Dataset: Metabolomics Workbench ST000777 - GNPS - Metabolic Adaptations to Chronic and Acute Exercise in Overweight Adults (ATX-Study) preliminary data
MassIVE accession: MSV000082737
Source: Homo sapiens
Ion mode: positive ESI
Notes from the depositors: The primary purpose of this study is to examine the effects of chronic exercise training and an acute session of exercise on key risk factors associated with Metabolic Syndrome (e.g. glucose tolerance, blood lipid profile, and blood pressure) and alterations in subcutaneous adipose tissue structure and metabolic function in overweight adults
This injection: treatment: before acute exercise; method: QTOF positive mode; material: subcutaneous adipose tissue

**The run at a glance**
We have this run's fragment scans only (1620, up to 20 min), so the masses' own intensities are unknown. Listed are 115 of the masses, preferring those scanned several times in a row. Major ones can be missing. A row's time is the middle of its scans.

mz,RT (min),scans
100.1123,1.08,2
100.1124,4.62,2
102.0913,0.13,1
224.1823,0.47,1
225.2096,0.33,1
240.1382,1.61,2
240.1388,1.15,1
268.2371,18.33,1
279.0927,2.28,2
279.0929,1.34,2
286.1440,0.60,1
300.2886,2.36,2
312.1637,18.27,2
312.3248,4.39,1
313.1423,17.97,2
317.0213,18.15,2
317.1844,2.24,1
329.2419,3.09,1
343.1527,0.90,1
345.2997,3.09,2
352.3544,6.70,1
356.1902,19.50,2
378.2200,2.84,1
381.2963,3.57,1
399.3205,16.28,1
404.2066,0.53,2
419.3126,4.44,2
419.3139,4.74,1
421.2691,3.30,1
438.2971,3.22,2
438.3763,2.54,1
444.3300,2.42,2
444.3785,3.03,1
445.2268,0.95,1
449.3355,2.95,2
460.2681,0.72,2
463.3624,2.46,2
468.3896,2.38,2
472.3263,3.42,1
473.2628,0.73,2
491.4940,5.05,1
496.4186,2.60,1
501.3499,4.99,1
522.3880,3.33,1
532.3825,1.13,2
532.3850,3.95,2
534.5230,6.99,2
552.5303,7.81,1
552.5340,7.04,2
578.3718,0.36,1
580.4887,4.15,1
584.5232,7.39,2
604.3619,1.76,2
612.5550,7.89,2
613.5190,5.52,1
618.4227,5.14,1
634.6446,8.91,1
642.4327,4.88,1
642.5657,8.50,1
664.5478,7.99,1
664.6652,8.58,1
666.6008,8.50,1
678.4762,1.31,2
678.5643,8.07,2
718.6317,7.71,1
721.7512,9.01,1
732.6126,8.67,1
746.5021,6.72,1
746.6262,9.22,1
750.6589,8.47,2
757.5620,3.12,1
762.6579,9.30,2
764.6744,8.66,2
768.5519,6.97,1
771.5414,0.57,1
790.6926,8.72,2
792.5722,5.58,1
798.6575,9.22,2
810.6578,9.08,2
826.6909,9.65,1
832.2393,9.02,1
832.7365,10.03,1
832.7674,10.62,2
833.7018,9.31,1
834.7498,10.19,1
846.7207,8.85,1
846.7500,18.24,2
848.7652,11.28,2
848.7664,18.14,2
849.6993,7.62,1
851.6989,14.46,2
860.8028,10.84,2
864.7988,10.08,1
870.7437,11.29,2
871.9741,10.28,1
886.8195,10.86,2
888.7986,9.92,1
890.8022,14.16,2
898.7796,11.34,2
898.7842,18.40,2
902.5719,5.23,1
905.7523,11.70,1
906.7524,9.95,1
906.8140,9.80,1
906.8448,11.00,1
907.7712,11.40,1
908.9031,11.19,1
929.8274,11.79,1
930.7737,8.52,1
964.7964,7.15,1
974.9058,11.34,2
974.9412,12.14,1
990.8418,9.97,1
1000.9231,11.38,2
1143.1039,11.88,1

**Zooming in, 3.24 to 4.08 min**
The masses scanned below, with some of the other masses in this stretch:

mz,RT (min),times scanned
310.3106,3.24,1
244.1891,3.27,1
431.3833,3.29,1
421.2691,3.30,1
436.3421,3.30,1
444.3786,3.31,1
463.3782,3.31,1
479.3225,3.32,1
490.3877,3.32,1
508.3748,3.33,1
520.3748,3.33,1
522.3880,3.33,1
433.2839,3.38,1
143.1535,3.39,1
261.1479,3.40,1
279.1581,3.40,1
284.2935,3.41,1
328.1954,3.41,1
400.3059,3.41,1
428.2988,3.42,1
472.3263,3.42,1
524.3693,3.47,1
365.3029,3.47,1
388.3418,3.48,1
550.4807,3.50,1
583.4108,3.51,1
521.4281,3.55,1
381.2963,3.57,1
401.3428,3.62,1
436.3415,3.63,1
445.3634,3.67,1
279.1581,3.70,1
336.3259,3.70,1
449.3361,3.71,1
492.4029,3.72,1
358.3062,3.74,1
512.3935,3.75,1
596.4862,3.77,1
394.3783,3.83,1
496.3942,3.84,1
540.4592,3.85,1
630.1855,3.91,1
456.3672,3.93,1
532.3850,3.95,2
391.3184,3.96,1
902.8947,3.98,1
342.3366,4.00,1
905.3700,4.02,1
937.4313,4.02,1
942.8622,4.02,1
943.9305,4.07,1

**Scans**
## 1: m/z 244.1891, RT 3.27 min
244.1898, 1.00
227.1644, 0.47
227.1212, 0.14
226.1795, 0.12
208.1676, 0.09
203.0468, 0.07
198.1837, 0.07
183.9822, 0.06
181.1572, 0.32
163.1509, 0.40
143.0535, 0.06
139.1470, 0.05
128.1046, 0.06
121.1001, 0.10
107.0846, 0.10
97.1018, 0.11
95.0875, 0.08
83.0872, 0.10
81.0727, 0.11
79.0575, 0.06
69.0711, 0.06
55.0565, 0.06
Mass differences fit NH3 to 227.1644, H2O to 226.1795, CH2O2 to 198.1837. No confident formula. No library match.

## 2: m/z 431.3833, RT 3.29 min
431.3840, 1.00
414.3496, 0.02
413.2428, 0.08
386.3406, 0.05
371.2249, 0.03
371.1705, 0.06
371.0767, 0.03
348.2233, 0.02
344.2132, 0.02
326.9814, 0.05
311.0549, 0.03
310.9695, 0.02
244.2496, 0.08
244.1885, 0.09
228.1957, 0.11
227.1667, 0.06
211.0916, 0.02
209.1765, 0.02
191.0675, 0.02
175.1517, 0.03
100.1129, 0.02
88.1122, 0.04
Low-mass fragments fit 100.1129 C6H14N+, 88.1122 C5H14N+. No confident formula. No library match.

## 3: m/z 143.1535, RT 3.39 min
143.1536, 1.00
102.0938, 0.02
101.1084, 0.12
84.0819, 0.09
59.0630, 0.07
Likely formula C8H18N2 ([M+H]+, ion C8H19N2+). Likely class: Organonitrogen compounds.
Candidates for C8H18N2 [M+H]+, with the chance of each:
- N,N'-di(propan-2-yl)ethene-1,2-diamine, CC(C)NC=CNC(C)C 6%
- N,N'-di(propan-2-yl)ethanimidamide, CC(=NC(C)C)NC(C)C 6%
- something else 88%
Peak assignments:
- 84.0819: C5H10N+ (loss of C3H9N)
- 101.1084: C5H13N2+ (loss of C3H6)
- 143.1536: precursor

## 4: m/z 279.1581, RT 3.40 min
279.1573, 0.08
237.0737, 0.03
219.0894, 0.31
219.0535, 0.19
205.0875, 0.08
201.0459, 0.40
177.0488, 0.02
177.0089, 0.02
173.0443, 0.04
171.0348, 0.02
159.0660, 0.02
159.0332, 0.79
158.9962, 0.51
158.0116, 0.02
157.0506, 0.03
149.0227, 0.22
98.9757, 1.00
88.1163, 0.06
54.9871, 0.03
Reads as calcium adduct ion (CaC10H27N2O4+).

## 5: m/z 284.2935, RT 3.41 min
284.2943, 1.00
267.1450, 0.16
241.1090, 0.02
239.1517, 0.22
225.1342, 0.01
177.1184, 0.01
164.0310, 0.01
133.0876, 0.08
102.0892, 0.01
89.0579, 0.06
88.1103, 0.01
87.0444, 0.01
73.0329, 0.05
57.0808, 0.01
Best ion formula, uncertain: C18H38NO+.

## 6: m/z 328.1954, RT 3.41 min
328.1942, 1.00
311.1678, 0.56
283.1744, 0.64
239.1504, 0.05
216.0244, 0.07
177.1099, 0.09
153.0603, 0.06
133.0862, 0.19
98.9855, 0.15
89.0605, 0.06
Mass differences fit CH3NO to 283.1744. Low-mass fragments fit 89.0605 C4H9O2+. No confident formula. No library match.

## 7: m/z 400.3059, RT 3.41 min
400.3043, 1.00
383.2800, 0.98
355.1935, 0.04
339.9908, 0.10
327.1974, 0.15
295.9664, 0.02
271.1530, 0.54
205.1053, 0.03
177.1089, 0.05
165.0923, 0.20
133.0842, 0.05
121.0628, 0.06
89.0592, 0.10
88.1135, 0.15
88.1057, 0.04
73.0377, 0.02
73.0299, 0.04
Mass differences fit NH3 to 383.2800. Tentative formulas, best first: C22H42NO5+ 0.67. Assuming C22H42NO5+: fragment formulas: 383.2800 C22H39O5+, 271.1530 C14H23O5+. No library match.

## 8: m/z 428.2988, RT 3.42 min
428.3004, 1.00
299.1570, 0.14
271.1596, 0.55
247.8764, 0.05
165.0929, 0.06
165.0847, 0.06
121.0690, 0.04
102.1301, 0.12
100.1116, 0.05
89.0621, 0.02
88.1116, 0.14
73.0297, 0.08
Low-mass fragments fit 100.1116 C6H14N+, 88.1116 C5H14N+. No confident formula. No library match.

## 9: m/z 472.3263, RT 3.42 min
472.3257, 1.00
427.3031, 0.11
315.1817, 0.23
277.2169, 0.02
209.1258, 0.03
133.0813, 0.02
Tentative formulas, best first: C25H46NO7+ 0.39. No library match.

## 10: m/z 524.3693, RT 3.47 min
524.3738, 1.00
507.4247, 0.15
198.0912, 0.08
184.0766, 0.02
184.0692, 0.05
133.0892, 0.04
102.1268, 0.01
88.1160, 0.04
Best ion formula, uncertain: C26H55NO7P+.

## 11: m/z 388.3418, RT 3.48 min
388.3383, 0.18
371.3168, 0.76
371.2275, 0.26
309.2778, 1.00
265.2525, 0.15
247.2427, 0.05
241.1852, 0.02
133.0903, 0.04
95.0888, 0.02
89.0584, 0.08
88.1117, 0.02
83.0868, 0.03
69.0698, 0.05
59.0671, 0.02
Mass differences fit NH3 to 371.3168. Tentative formulas, best first: C22H46NO4+ 0.83. The first would be C22H42O4 as [M+NH4]+. Assuming C22H46NO4+: peaks explained: 371.3168 C22H43O4+, 309.2778 C20H37O2+, 69.0698 C5H9+. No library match.

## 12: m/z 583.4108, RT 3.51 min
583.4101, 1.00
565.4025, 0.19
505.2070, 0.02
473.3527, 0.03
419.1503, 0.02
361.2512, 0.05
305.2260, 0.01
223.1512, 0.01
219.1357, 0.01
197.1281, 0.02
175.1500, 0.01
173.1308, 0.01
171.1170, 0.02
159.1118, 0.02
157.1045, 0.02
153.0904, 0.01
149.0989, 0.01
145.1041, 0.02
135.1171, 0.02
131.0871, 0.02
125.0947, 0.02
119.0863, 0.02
Mass differences fit H2O to 565.4025. Low-mass fragments fit 171.1170 C13H15+, 135.1171 C10H15+, 119.0863 C9H11+. No confident formula. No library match.

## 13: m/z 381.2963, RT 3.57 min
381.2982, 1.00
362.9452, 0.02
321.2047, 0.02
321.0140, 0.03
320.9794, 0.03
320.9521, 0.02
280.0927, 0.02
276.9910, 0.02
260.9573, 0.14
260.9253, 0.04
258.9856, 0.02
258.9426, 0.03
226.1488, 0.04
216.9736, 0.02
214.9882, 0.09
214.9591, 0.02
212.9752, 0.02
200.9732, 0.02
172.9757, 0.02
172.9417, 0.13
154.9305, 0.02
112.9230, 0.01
Best ion formula, uncertain: C21H42NaO4+. This ion alone may not settle the call.

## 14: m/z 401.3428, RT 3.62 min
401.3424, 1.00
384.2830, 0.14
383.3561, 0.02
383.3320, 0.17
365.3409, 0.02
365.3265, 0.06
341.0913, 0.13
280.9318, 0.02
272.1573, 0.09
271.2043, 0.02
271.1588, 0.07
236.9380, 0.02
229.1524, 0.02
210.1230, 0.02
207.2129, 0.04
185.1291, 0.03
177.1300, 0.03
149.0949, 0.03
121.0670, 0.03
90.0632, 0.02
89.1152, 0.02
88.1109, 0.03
Mass differences fit H2O to 383.3320. No confident formula. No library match.

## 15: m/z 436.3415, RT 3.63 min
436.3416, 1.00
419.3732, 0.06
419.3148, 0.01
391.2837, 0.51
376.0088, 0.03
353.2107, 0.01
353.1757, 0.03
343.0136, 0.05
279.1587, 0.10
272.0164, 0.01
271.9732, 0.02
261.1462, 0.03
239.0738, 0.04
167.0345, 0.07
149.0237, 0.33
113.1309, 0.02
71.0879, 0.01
Likely formula C26H42O4 ([M+NH4]+, ion C26H46NO4+). Likely class: Benzene and substituted derivatives.
Peak assignments:
- 149.0237: C8H5O3+
- 167.0345: C8H7O4+
- 279.1587: C16H23O4+
- 391.2837: C24H39O4+ (loss of C2H7N)
- 436.3416: precursor

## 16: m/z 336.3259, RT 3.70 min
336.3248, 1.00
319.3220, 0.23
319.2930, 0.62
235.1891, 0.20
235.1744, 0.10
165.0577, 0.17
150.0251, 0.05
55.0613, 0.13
Best ion formula, uncertain: C22H42NO+. This scan alone may not settle the call.

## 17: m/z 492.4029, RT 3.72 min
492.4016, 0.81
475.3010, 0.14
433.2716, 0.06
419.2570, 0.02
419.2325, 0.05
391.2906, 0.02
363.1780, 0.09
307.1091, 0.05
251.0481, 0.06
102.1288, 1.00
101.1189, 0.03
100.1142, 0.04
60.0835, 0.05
Low-mass fragments fit 102.1288 C6H16N+. Tentative formulas, best first: C30H54NO4+ 0.23. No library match.

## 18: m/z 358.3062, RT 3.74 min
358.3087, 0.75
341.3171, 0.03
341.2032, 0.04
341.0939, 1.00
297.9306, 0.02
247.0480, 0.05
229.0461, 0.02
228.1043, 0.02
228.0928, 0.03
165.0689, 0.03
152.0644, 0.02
Best ion formula, uncertain: C22H41NNaO+. This ion alone may not settle the call.

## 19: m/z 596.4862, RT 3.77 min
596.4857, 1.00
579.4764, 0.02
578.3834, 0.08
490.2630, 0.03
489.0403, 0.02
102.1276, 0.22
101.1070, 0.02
Low-mass fragments fit 102.1276 C6H16N+, 101.1070 C5H13N2+. No confident formula. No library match.

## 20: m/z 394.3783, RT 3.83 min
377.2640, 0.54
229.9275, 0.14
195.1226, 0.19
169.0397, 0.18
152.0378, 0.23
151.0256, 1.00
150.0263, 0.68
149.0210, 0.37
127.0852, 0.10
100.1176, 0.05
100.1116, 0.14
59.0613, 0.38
Low-mass fragments fit 100.1116 C6H14N+, 59.0613 C2H7N2+. No confident formula. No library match.

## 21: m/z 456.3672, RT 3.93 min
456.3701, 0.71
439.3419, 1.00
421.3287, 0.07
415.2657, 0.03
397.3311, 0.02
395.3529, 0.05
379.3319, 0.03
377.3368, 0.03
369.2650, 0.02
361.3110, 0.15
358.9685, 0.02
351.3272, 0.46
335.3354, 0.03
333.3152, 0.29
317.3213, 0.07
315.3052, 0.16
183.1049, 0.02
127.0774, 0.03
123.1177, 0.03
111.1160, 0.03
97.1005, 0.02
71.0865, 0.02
Likely formula C26H46O5 ([M+NH4]+, ion C26H50NO5+).
Candidates for C26H46O5 [M+NH4]+, with the chance of each:
- CCCCCCCCCCCCCCCCCC=C1CC(CO)(COC(C)=O)OC1=O 46%
- something else 54%
Peak assignments:
- 315.3052: C23H39+
- 317.3213: C23H41+
- 333.3152: C23H41O+
- 351.3272: C23H43O2+
- 361.3110: C24H41O2+
- 395.3529: C25H47O3+ (loss of CH3NO2)
- 421.3287: C26H45O4+ (loss of H2O + NH3)
- 439.3419: C26H47O5+ (loss of NH3)
- 456.3701: precursor

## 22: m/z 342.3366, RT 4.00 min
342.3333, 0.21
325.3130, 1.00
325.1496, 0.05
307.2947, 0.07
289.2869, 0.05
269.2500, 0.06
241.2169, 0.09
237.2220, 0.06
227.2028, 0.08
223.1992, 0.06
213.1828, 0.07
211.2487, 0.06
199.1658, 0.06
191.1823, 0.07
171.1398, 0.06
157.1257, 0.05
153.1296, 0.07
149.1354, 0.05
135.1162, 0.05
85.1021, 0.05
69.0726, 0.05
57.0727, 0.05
Best ion formula, uncertain: C21H44NO2+. This scan alone may not settle the call.

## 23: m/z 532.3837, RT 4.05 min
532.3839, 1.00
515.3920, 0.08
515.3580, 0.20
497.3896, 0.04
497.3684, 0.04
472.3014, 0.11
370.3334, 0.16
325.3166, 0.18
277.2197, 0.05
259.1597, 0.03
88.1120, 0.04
Mass differences fit NH3 to 515.3580, C6H10O5 to 370.3334. Low-mass fragments fit 88.1120 C5H14N+. No confident formula. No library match.

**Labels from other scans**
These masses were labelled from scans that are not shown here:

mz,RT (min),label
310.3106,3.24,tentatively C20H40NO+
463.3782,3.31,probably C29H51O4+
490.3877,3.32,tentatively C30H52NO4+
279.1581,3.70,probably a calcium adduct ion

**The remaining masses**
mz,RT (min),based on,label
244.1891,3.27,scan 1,unknown
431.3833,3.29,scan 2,unknown
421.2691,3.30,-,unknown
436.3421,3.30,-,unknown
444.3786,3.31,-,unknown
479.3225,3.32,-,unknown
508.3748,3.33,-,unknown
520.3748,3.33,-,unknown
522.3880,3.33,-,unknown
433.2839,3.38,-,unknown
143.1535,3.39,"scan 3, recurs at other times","probably C8H18N2 [M+H]+ (perhaps background, or a peak's tail)"
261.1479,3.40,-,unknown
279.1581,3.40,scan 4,probably a calcium adduct ion
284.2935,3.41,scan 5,tentatively C18H38NO+
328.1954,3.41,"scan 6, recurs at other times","unknown (perhaps background, or a peak's tail)"
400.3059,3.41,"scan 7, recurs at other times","unknown (perhaps background, or a peak's tail)"
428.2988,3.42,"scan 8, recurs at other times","unknown (perhaps background, or a peak's tail)"
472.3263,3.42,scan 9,unknown
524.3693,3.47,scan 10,tentatively C26H55NO7P+
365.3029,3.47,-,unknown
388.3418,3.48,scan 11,unknown
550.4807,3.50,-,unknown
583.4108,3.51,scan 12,unknown
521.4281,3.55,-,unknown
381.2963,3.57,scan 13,tentatively C21H42NaO4+
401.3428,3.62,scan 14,unknown
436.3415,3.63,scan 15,probably C26H42O4 [M+NH4]+
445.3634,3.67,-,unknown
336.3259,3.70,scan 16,tentatively C22H42NO+
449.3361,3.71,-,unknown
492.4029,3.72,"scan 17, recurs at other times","unknown (perhaps background, or a peak's tail)"
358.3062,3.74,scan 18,tentatively C22H41NNaO+
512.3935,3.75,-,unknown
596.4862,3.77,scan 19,unknown
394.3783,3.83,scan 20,unknown
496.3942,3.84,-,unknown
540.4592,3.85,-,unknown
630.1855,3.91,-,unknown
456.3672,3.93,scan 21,probably C26H46O5 [M+NH4]+
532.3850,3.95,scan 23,unknown
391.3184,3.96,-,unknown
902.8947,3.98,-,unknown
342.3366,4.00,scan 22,tentatively C21H44NO2+
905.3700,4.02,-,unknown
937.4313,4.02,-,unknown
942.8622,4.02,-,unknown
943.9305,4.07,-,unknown